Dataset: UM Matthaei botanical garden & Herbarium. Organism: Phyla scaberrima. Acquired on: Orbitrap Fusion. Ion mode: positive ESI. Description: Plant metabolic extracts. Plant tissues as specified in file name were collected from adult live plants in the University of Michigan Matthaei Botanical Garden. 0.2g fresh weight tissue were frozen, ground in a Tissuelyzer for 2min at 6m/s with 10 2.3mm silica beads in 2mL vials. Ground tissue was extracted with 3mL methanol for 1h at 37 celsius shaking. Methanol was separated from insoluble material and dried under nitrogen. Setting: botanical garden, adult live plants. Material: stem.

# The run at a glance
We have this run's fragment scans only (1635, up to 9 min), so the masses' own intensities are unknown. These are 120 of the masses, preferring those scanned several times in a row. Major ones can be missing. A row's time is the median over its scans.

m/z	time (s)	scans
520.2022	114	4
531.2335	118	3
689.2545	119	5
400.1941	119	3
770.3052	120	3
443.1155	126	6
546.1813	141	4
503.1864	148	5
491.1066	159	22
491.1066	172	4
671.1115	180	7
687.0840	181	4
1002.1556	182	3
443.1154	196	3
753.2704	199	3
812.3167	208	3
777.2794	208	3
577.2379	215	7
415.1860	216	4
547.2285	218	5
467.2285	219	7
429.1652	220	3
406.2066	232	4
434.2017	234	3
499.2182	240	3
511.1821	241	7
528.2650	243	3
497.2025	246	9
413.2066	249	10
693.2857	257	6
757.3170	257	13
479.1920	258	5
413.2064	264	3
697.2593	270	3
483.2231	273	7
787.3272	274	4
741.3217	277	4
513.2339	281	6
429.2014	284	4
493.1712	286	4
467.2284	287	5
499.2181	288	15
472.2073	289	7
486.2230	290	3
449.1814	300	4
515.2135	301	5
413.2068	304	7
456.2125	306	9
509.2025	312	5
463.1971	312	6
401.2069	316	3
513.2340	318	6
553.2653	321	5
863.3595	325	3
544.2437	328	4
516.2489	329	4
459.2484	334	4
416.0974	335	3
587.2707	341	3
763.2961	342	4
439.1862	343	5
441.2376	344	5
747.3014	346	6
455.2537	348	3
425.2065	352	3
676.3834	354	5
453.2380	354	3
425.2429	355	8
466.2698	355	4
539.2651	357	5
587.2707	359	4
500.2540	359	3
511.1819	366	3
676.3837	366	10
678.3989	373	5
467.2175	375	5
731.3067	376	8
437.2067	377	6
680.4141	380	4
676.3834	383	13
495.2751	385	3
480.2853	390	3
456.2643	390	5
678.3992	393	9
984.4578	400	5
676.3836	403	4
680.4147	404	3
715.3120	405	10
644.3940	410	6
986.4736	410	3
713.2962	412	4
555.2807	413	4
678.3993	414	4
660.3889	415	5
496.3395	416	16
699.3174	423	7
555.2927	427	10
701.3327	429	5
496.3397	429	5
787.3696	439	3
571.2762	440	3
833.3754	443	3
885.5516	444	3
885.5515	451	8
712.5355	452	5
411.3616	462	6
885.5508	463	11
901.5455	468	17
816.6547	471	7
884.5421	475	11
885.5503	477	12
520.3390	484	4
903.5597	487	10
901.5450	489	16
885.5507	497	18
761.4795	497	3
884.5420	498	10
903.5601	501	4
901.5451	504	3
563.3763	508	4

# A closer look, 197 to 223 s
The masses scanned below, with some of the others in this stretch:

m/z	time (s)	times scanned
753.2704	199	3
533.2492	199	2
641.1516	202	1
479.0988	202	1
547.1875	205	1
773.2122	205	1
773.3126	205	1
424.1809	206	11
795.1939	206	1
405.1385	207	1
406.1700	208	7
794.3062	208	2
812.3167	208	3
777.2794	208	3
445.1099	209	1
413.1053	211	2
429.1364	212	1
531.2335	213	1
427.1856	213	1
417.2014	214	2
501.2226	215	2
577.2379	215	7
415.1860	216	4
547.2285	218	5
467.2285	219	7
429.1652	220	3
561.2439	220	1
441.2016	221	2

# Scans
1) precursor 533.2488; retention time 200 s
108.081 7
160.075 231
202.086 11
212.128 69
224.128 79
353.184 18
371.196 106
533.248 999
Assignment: C27H37N2O9+; most likely C27H36N2O9 as [M+H]+. No structure assigned. Class: Corynanthean-type alkaloids.
Peak formulas, by exact mass:
- 160.075: C10H10NO+
- 202.086: C12H12NO2+
- 212.128: C11H18NO3+
- 224.128: C12H18NO3+
- 371.196: C21H27N2O4+
- 533.248: C27H37N2O9+ (precursor)
Structure candidates for C27H36N2O9 [M+H]+, most likely first:
- CC=C1CN2CCc3c([nH]c4cccc(OC5OC(CO)C(O)C(O)C5O)c34)C2CC1C(CO)C(=O)OC (in silico) (0.15)
- not listed (0.85)

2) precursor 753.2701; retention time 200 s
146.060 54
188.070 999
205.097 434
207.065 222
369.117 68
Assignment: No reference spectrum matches. Ranked ion formulas (unconfirmed): C34H45N2O17+ 0.58. If C34H45N2O17+: fragment formulas: 369.117 C17H21O9+, 207.065 C11H11O4+, 205.097 C11H13N2O2+, 188.070 C11H10NO2+, 146.060 C9H8NO+.

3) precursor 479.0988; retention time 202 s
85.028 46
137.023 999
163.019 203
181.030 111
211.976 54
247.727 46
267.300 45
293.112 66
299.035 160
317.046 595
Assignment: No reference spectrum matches. No confident formula. Mass differences fit C6H10O5 to 317.046, C6H12O6 to 299.035.

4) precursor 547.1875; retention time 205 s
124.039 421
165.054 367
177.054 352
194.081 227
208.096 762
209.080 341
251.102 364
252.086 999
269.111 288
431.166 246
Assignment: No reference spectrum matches. No confident formula. Fragments with one fitting formula: 124.039 C6H6NO2+.

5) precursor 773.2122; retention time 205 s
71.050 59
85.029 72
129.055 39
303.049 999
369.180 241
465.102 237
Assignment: C33H41O21+; most likely C33H40O21 as [M+H]+. No structure assigned. Class: Flavonoids.
Peak formulas, by exact mass:
- 71.050: C4H7O+
- 85.029: C4H5O2+
- 303.049: C15H11O7+
- 465.102: C21H21O12+
Structure candidates for C33H40O21 [M+H]+, most likely first:
- CC1OC(OC2C(Oc3c(-c4ccc(O)c(O)c4)oc4cc(OC5OC(CO)C(O)C(O)C5O)cc(O)c4c3=O)OC(CO)C(O)C2O)C(O)C(O)C1O (0.08)
- CC1OC(OCC2OC(Oc3c(-c4ccc(O)cc4)oc4cc(O)c(OC5OC(CO)C(O)C(O)C5O)c(O)c4c3=O)C(O)C(O)C2O)C(O)C(O)C1O (0.04)
- CC1OC(OCC2OC(Oc3cc(O)c4c(=O)c(OC5OC(CO)C(O)C(O)C5O)c(-c5ccc(O)c(O)c5)oc4c3)C(O)C(O)C2O)C(O)C(O)C1O (0.03)
- not listed (0.85)

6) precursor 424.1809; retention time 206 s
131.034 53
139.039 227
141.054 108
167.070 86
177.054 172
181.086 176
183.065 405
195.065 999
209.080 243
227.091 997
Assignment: C17H26O11, seen as [M+NH4]+. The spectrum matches Morroniside, COC(=O)C1=COC(OC2OC(CO)C(O)C(O)C2O)C2C(C)OC(O)CC12 (MSI level 2). Isomers are not excluded. Compound class: Organic oxygen compounds > Organooxygen compounds.
Peak formulas, by exact mass:
- 131.034: C5H7O4+
- 139.039: C7H7O3+
- 141.054: C7H9O3+
- 167.070: C9H11O3+
- 177.054: C10H9O3+
- 181.086: C10H13O3+
- 183.065: C9H11O4+
- 195.065: C10H11O4+
- 209.080: C11H13O4+
- 227.091: C11H15O5+

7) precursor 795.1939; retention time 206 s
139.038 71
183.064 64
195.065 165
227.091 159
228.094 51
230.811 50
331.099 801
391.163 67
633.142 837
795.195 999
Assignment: Comes out with scan 5, and together they fit one molecule, C33H40O21, as [M+H]+ there and [M+Na]+ here. So this ion is probably C33H40NaO21+.
Peak formulas, by exact mass:
- 139.038: C7H7O3+
- 183.064: C9H11O4+
- 195.065: C10H11O4+
- 227.091: C11H15O5+
- 331.099: C12H20NaO9+
- 633.142: C27H30NaO16+
- 795.195: C33H40NaO21+ (precursor)
Structure candidates for C33H40O21 [M+Na]+, most likely first:
- quercetin 3-rutinoside-7-galactoside, CC1OC(OCC2OC(Oc3c(-c4ccc(O)c(O)c4)oc4cc(OC5OC(CO)C(O)C(O)C5O)cc(O)c4c3=O)C(O)C(O)C2O)C(O)C(O)C1O (0.15)
- CC1OC(Oc2cc(O)c3c(=O)c(OC4OC(CO)C(O)C(O)C4O)c(-c4ccc(O)c(O)c4)oc3c2)C(O)C(O)C1OC1OC(CO)C(O)C(O)C1O (0.06)
- not listed (0.79)

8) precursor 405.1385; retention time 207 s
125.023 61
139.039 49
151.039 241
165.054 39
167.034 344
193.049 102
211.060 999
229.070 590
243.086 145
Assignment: Tentatively Kingiside, COC(=O)C1=COC(OC2OC(CO)C(O)C(O)C2O)C2C(C)OC(=O)CC12 or a related isomer (C17H24O11, [M+H]+). Class: Organooxygen compounds.
Peak formulas, by exact mass:
- 125.023: C6H5O3+
- 139.039: C7H7O3+
- 151.039: C8H7O3+
- 167.034: C8H7O4+
- 193.049: C10H9O4+
- 211.060: C10H11O5+
- 229.070: C10H13O6+
- 243.086: C11H15O6+

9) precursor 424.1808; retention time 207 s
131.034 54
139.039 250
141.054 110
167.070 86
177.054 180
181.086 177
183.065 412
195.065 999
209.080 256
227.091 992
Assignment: [M+NH4]+ of Morroniside (C17H26O11); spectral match. COC(=O)C1=COC(OC2OC(CO)C(O)C(O)C2O)C2C(C)OC(O)CC12 Stereochemistry is not determined. (Organic oxygen compounds / Organooxygen compounds).
Peak formulas, by exact mass:
- 131.034: C5H7O4+
- 139.039: C7H7O3+
- 141.054: C7H9O3+
- 167.070: C9H11O3+
- 177.054: C10H9O3+
- 181.086: C10H13O3+
- 183.065: C9H11O4+
- 195.065: C10H11O4+
- 209.080: C11H13O4+
- 227.091: C11H15O5+

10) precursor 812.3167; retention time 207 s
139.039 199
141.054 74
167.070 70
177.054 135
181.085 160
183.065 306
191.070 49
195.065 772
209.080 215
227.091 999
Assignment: Tentatively COC(=O)C1=COC(OC2OC(COC3CC4C(C(=O)OC)=COC(OC5OC(CO)C(O)C(O)C5O)C4C(C)O3)C(O)C(O)C2O)C2C(C)OC(O)CC12 or a related isomer (C34H50O21, [M+NH4]+). Class: Organooxygen compounds.
Peak formulas, by exact mass:
- 139.039: C7H7O3+
- 141.054: C7H9O3+
- 167.070: C9H11O3+
- 177.054: C10H9O3+
- 181.085: C10H13O3+
- 183.065: C9H11O4+
- 191.070: C11H11O3+
- 195.065: C10H11O4+
- 209.080: C11H13O4+
- 227.091: C11H15O5+
Structure candidates for C34H50O21 [M+NH4]+, most likely first:
- COC(=O)C1=COC(OC2OC(COC3CC4C(C(=O)OC)=COC(OC5OC(CO)C(O)C(O)C5O)C4C(C)O3)C(O)C(O)C2O)C2C(C)OC(O)CC12 (0.21)
- COC(=O)C1=COC(OC2OC(CO)C(O)C(O)C2O)C2C(C)OC(OC3C(OC4OC=C(C(=O)OC)C5CC(O)OC(C)C45)OC(CO)C(O)C3O)CC12 (in silico) (0.03)
- not listed (0.76)

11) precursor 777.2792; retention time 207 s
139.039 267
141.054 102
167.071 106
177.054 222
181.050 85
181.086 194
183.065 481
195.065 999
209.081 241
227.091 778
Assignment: Elutes with scan 10, and together they fit one molecule, C34H50O21, as [M+NH4]+ there and [M+H-H2O]+ here. The ion is then C34H49O20+.
Peak formulas, by exact mass:
- 139.039: C7H7O3+
- 141.054: C7H9O3+
- 167.071: C9H11O3+
- 177.054: C10H9O3+
- 181.050: C9H9O4+
- 181.086: C10H13O3+
- 183.065: C9H11O4+
- 195.065: C10H11O4+
- 209.081: C11H13O4+
- 227.091: C11H15O5+

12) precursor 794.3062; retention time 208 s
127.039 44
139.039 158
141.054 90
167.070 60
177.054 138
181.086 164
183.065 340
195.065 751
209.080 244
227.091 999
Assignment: C34H52NO20+; most likely C34H48O20 as [M+NH4]+. No structure assigned.
Peak formulas, by exact mass:
- 127.039: C6H7O3+
- 139.039: C7H7O3+
- 141.054: C7H9O3+
- 167.070: C9H11O3+
- 177.054: C10H9O3+
- 181.086: C10H13O3+
- 183.065: C9H11O4+
- 195.065: C10H11O4+
- 209.080: C11H13O4+
- 227.091: C11H15O5+

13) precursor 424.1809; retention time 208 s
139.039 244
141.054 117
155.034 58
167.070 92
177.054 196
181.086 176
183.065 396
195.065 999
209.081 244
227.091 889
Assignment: [M+NH4]+ of Morroniside (C17H26O11); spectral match. O(C1OC(CO)C(O)C(O)C1O)C1OC=C(C(=O)OC)C2CC(O)OC(C)C12 Isomers are not excluded. (Organooxygen compounds).
Peak formulas, by exact mass:
- 139.039: C7H7O3+
- 141.054: C7H9O3+
- 167.070: C9H11O3+
- 177.054: C10H9O3+
- 181.086: C10H13O3+
- 183.065: C9H11O4+
- 195.065: C10H11O4+
- 209.081: C11H13O4+
- 227.091: C11H15O5+

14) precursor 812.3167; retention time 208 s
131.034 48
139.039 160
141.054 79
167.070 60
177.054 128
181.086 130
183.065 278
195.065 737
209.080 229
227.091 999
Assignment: Tentatively COC(=O)C1=COC(OC2OC(COC3CC4C(C(=O)OC)=COC(OC5OC(CO)C(O)C(O)C5O)C4C(C)O3)C(O)C(O)C2O)C2C(C)OC(O)CC12 or a related isomer (C34H50O21, [M+NH4]+). Class: Organooxygen compounds.
Peak formulas, by exact mass:
- 131.034: C5H7O4+
- 139.039: C7H7O3+
- 141.054: C7H9O3+
- 167.070: C9H11O3+
- 177.054: C10H9O3+
- 181.086: C10H13O3+
- 183.065: C9H11O4+
- 195.065: C10H11O4+
- 209.080: C11H13O4+
- 227.091: C11H15O5+
Structure candidates for C34H50O21 [M+NH4]+, most likely first:
- COC(=O)C1=COC(OC2OC(COC3CC4C(C(=O)OC)=COC(OC5OC(CO)C(O)C(O)C5O)C4C(C)O3)C(O)C(O)C2O)C2C(C)OC(O)CC12 (0.21)
- COC(=O)C1=COC(OC2OC(CO)C(O)C(O)C2O)C2C(C)OC(OC3C(OC4OC=C(C(=O)OC)C5CC(O)OC(C)C45)OC(CO)C(O)C3O)CC12 (in silico) (0.03)
- not listed (0.76)

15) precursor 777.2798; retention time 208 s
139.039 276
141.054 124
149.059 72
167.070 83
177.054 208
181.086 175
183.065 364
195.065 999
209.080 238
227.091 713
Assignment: Appears at about the same time as scan 10, and together they fit one molecule, C34H50O21, as [M+NH4]+ there and [M+H-H2O]+ here. That would make the ion C34H49O20+.
Peak formulas, by exact mass:
- 139.039: C7H7O3+
- 141.054: C7H9O3+
- 149.059: C9H9O2+
- 167.070: C9H11O3+
- 177.054: C10H9O3+
- 181.086: C10H13O3+
- 183.065: C9H11O4+
- 195.065: C10H11O4+
- 209.080: C11H13O4+
- 227.091: C11H15O5+

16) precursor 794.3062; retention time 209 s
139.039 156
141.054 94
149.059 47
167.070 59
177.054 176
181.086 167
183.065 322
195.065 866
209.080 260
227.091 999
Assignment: C34H52NO20+; most likely C34H48O20 as [M+NH4]+. No structure assigned.
Peak formulas, by exact mass:
- 139.039: C7H7O3+
- 141.054: C7H9O3+
- 149.059: C9H9O2+
- 167.070: C9H11O3+
- 177.054: C10H9O3+
- 181.086: C10H13O3+
- 183.065: C9H11O4+
- 195.065: C10H11O4+
- 209.080: C11H13O4+
- 227.091: C11H15O5+

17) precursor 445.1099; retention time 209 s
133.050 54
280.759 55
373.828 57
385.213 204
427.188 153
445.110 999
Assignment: The ion is C20H22NaO10+. This ion alone may not settle the call.

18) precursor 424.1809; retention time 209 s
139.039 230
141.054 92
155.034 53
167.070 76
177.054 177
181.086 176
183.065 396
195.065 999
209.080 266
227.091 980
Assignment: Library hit: Morroniside; C17H26O11; [M+NH4]+; COC(=O)C1=COC(OC2OC(CO)C(O)C(O)C2O)C2C(C)OC(O)CC12. Regioisomers cannot be ruled out by MS2. Compound class: Organic oxygen compounds / Organooxygen compounds.
Peak formulas, by exact mass:
- 139.039: C7H7O3+
- 141.054: C7H9O3+
- 167.070: C9H11O3+
- 177.054: C10H9O3+
- 181.086: C10H13O3+
- 183.065: C9H11O4+
- 195.065: C10H11O4+
- 209.080: C11H13O4+
- 227.091: C11H15O5+

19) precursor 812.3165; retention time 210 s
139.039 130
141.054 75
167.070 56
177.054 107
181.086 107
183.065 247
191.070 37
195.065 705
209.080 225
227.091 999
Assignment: Tentatively COC(=O)C1=COC(OC2OC(COC3CC4C(C(=O)OC)=COC(OC5OC(CO)C(O)C(O)C5O)C4C(C)O3)C(O)C(O)C2O)C2C(C)OC(O)CC12 or a related isomer (C34H50O21, [M+NH4]+). Class: Organooxygen compounds.
Peak formulas, by exact mass:
- 139.039: C7H7O3+
- 141.054: C7H9O3+
- 167.070: C9H11O3+
- 177.054: C10H9O3+
- 181.086: C10H13O3+
- 183.065: C9H11O4+
- 195.065: C10H11O4+
- 209.080: C11H13O4+
- 227.091: C11H15O5+
Structure candidates for C34H50O21 [M+NH4]+, most likely first:
- COC(=O)C1=COC(OC2OC(COC3CC4C(C(=O)OC)=COC(OC5OC(CO)C(O)C(O)C5O)C4C(C)O3)C(O)C(O)C2O)C2C(C)OC(O)CC12 (0.21)
- COC(=O)C1=COC(OC2OC(CO)C(O)C(O)C2O)C2C(C)OC(OC3C(OC4OC=C(C(=O)OC)C5CC(O)OC(C)C45)OC(CO)C(O)C3O)CC12 (in silico) (0.03)
- not listed (0.76)

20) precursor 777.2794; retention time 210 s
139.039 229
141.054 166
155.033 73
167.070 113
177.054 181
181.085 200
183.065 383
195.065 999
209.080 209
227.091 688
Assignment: Appears at about the same time as scan 10, and together they fit one molecule, C34H50O21, as [M+NH4]+ there and [M+H-H2O]+ here. The ion is then C34H49O20+.
Peak formulas, by exact mass:
- 139.039: C7H7O3+
- 141.054: C7H9O3+
- 155.033: C7H7O4+
- 167.070: C9H11O3+
- 177.054: C10H9O3+
- 181.085: C10H13O3+
- 183.065: C9H11O4+
- 195.065: C10H11O4+
- 209.080: C11H13O4+
- 227.091: C11H15O5+

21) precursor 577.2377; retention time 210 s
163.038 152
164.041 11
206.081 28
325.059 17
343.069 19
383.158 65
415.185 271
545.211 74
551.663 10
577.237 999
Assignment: C28H37N2O11+; most likely C28H36N2O11 as [M+H]+. No structure assigned. This scan alone may not settle the call.
Peak formulas, by exact mass:
- 163.038: C9H7O3+
- 206.081: C11H12NO3+
- 383.158: C18H25NO8+•
- 415.185: C22H27N2O6+
- 545.211: C27H33N2O10+ (loss of CH4O)
- 577.237: C28H37N2O11+ (precursor)

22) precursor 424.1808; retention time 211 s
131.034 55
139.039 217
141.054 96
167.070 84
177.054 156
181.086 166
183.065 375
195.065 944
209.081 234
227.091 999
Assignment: Level 2: Morroniside | C17H26O11 | [M+NH4]+ | COC(=O)C1=COC(OC2OC(CO)C(O)C(O)C2O)C2C(C)OC(O)CC12 Isomers are not excluded. (Organooxygen compounds).
Peak formulas, by exact mass:
- 131.034: C5H7O4+
- 139.039: C7H7O3+
- 141.054: C7H9O3+
- 167.070: C9H11O3+
- 177.054: C10H9O3+
- 181.086: C10H13O3+
- 183.065: C9H11O4+
- 195.065: C10H11O4+
- 209.081: C11H13O4+
- 227.091: C11H15O5+

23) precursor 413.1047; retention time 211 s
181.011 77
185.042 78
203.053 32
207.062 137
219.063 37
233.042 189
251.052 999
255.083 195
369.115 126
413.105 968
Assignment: [M+Na]+ of Secologanoside 7-methyl ester (C16H22O11); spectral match. C=CC1C(OC2OC(CO)C(O)C(O)C2O)OC=C(C(=O)O)C1CC(=O)O Stereochemistry is not determined. Class: Lipids and lipid-like molecules / Prenol lipids.
Peak formulas, by exact mass:
- 181.011: C6H6NaO5+
- 185.042: C6H10NaO5+
- 203.053: C6H12NaO6+
- 207.062: C9H12NaO4+
- 233.042: C10H10NaO5+
- 251.052: C10H12NaO6+
- 255.083: C10H16NaO6+
- 369.115: C15H22NaO9+ (loss of CO2)
- 413.105: C16H22NaO11+ (precursor)

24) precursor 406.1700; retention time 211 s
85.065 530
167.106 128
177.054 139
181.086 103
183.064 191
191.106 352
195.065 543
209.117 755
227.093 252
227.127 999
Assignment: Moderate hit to Verbenalin, COC(=O)C1=COC(OC2OC(CO)C(O)C(O)C2O)C2C(C)CC(=O)C12; C17H24O10 as [M+NH4]+. The formula is firmer than the structure. (Lipids and lipid-like molecules > Prenol lipids).
Peak formulas, by exact mass:
- 85.065: C5H9O+
- 191.106: C12H15O2+
- 195.065: C10H11O4+
- 209.117: C12H17O3+
- 227.127: C12H19O4+

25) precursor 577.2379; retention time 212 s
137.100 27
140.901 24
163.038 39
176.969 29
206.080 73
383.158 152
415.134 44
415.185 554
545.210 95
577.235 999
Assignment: C28H37N2O11+; most likely C28H36N2O11 as [M+H]+. No structure assigned. Class: Indoles and derivatives.
Peak formulas, by exact mass:
- 163.038: C9H7O3+
- 383.158: C18H25NO8+•
- 415.134: C17H23N2O10+
- 415.185: C22H27N2O6+
- 577.235: C28H37N2O11+ (precursor)

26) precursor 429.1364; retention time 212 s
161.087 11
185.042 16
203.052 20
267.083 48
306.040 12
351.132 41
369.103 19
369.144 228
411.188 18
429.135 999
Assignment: The ion is C17H26NaO11+. This ion alone may not settle the call.

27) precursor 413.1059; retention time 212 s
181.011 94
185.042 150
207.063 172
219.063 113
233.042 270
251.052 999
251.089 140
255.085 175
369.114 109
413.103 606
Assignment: Neutral formula C16H22O11 ([M+Na]+); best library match Secologanoside 7-methyl ester, SMILES C=CC1C(OC2OC(CO)C(O)C(O)C2O)OC=C(C(=O)O)C1CC(=O)O. Regioisomers cannot be ruled out by MS2. (Lipids and lipid-like molecules > Prenol lipids).
Peak formulas, by exact mass:
- 181.011: C6H6NaO5+
- 185.042: C6H10NaO5+
- 207.063: C9H12NaO4+
- 233.042: C10H10NaO5+
- 251.052: C10H12NaO6+
- 369.114: C15H22NaO9+ (loss of CO2)
- 413.103: C16H22NaO11+ (precursor)

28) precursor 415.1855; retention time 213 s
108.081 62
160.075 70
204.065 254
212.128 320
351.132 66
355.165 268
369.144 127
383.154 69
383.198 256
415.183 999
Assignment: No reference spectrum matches. No confident formula. Mass differences fit C2H6O to 369.144, C2H4O2 to 355.165. Fragments with one fitting formula: 160.075 C10H10NO+, 108.081 C7H10N+.

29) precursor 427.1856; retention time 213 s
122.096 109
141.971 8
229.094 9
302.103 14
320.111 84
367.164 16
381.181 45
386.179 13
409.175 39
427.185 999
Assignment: The ion is C23H27N2O6+.
Peak formulas, by exact mass:
- 122.096: C8H12N+
- 302.103: C16H16NO5+
- 367.164: C21H23N2O4+ (loss of C2H4O2)
- 381.181: C22H25N2O4+ (loss of CH2O2)
- 409.175: C23H25N2O5+ (loss of H2O)
- 427.185: C23H27N2O6+ (precursor)

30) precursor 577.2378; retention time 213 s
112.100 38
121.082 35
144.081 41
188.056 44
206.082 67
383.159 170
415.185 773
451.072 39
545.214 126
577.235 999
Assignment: C28H37N2O11+; most likely C28H36N2O11 as [M+H]+. No structure assigned. Class: Indoles and derivatives.
Peak formulas, by exact mass:
- 144.081: C10H10N+
- 206.082: C11H12NO3+
- 383.159: C21H23N2O5+
- 415.185: C22H27N2O6+
- 545.214: C27H33N2O10+ (loss of CH4O)
- 577.235: C28H37N2O11+ (precursor)

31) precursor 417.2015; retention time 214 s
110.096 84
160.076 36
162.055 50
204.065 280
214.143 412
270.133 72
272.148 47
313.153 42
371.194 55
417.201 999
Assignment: C22H29N2O6+; most likely C22H28N2O6 as [M+H]+. No structure assigned. Class: Corynanthean-type alkaloids.
Peak formulas, by exact mass:
- 110.096: C7H12N+
- 160.076: C10H10NO+
- 162.055: C9H8NO2+
- 204.065: C11H10NO3+
- 214.143: C11H20NO3+
- 270.133: C13H20NO5+
- 272.148: C13H22NO5+
- 417.201: C22H29N2O6+ (precursor)
Structure candidates for C22H28N2O6 [M+H]+, most likely first:
- CCC1CN2C(C(=O)O)Cc3c([nH]c4ccc(O)cc34)C2CC1C(CO)C(=O)OC (0.44)
- not listed (0.56)

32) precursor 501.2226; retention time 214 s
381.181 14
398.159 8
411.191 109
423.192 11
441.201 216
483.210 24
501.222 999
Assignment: C26H33N2O8+; most likely C26H32N2O8 as [M+H]+. No structure assigned.
Peak formulas, by exact mass:
- 381.181: C22H25N2O4+
- 411.191: C23H27N2O5+ (loss of C3H6O3)
- 423.192: C24H27N2O5+ (loss of C2H6O3)
- 441.201: C24H29N2O6+ (loss of C2H4O2)
- 501.222: C26H33N2O8+ (precursor)

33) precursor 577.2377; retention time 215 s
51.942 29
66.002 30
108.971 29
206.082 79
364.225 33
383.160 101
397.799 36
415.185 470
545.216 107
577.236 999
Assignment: C28H37N2O11+; most likely C28H36N2O11 as [M+H]+. No structure assigned. Class: Indoles and derivatives.
Peak formulas, by exact mass:
- 206.082: C11H12NO3+
- 383.160: C21H23N2O5+
- 415.185: C22H27N2O6+
- 577.236: C28H37N2O11+ (precursor)

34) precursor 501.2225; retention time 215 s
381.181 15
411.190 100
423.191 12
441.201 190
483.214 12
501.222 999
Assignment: C26H33N2O8+; most likely C26H32N2O8 as [M+H]+. No structure assigned.
Peak formulas, by exact mass:
- 381.181: C22H25N2O4+
- 411.190: C23H27N2O5+ (loss of C3H6O3)
- 423.191: C24H27N2O5+ (loss of C2H6O3)
- 441.201: C24H29N2O6+ (loss of C2H4O2)
- 501.222: C26H33N2O8+ (precursor)

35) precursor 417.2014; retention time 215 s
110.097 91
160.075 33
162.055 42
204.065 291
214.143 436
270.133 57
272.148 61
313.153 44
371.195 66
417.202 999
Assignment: C22H29N2O6+; most likely C22H28N2O6 as [M+H]+. No structure assigned. Class: Corynanthean-type alkaloids.
Peak formulas, by exact mass:
- 110.097: C7H12N+
- 160.075: C10H10NO+
- 162.055: C9H8NO2+
- 204.065: C11H10NO3+
- 214.143: C11H20NO3+
- 270.133: C13H20NO5+
- 272.148: C13H22NO5+
- 371.195: C21H27N2O4+ (loss of CH2O2)
- 417.202: C22H29N2O6+ (precursor)
Structure candidates for C22H28N2O6 [M+H]+, most likely first:
- CCC1CN2C(C(=O)O)Cc3c([nH]c4ccc(O)cc34)C2CC1C(CO)C(=O)OC (0.44)
- not listed (0.56)

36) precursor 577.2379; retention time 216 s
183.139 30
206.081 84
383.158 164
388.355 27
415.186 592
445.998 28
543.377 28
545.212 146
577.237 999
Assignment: C28H37N2O11+; most likely C28H36N2O11 as [M+H]+. No structure assigned. Class: Indoles and derivatives.
Peak formulas, by exact mass:
- 183.139: C11H19O2+
- 206.081: C11H12NO3+
- 415.186: C22H27N2O6+
- 545.212: C27H33N2O10+ (loss of CH4O)
- 577.237: C28H37N2O11+ (precursor)

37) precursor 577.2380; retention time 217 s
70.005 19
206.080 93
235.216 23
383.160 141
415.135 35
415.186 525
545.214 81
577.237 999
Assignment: C28H37N2O11+; most likely C28H36N2O11 as [M+H]+. No structure assigned. Class: Indoles and derivatives.
Peak formulas, by exact mass:
- 206.080: C11H12NO3+
- 235.216: C15H27N2+
- 383.160: C21H23N2O5+
- 415.135: C17H23N2O10+
- 415.186: C22H27N2O6+
- 545.214: C27H33N2O10+ (loss of CH4O)
- 577.237: C28H37N2O11+ (precursor)

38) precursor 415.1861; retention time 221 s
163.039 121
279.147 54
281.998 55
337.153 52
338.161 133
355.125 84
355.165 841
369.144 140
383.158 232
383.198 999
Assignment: Ion formula probably C22H27N2O6+.
Peak formulas, by exact mass:
- 163.039: C9H7O3+
- 338.161: C20H22N2O3+•
- 355.165: C20H23N2O4+ (loss of C2H4O2)
- 369.144: C20H21N2O5+ (loss of C2H6O)

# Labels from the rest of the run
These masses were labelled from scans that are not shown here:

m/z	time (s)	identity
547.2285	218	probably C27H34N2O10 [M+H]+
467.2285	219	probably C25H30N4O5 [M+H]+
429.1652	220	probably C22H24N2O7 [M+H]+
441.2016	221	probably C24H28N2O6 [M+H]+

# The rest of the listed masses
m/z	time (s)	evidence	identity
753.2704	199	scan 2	not assigned
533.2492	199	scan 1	probably C27H36N2O9 [M+H]+
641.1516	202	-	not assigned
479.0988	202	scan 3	not assigned
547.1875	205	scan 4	not assigned
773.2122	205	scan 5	probably C33H40O21 [M+H]+
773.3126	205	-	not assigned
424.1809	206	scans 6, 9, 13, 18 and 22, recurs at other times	putatively Morroniside or an isomer, C17H26O11 [M+NH4]+ (perhaps background, or a peak's tail)
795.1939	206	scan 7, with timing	probably [M+Na]+ of the molecule that gives 773.2122 (C33H40O21)
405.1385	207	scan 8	tentatively Kingiside or an isomer, C17H24O11 [M+H]+
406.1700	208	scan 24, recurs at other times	tentatively Verbenalin or an isomer, C17H24O10 [M+NH4]+ (perhaps background, or a peak's tail)
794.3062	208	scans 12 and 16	probably C34H48O20 [M+NH4]+
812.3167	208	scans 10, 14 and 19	tentatively COC(=O)C1=COC(OC2OC(COC3CC4C(C(=O)OC)=COC(OC5OC(CO)C(O)C(O)C5O)C4C(C)O3)C(O)C(O)C2O)C2C(C)OC(O)CC12 or an isomer, C34H50O21 [M+NH4]+
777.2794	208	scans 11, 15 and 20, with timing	probably [M+H-H2O]+ of the molecule that gives 812.3167 (C34H50O21)
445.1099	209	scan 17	probably C20H22NaO10+
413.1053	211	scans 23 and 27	putatively Secologanoside 7-methyl ester or an isomer, C16H22O11 [M+Na]+
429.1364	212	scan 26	probably C17H26NaO11+
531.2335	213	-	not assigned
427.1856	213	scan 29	C23H27N2O6+
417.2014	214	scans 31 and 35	probably C22H28N2O6 [M+H]+
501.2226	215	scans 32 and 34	probably C26H32N2O8 [M+H]+
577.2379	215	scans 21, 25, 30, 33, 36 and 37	probably C28H36N2O11 [M+H]+
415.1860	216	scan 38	tentatively C22H27N2O6+
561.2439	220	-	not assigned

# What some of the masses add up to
- At 205 s, 2 masses probably come from one molecule, C33H40O21: 773.2122 [M+H]+ and 795.1939 [M+Na]+.
- At 208 s, 2 masses probably come from one molecule, tentatively COC(=O)C1=COC(OC2OC(COC3CC4C(C(=O)OC)=COC(OC5OC(CO)C(O)C(O)C5O)C4C(C)O3)C(O)C(O)C2O)C2C(C)OC(O)CC12 or an isomer (C34H50O21): 812.3167 [M+NH4]+ and 777.2794 [M+H-H2O]+.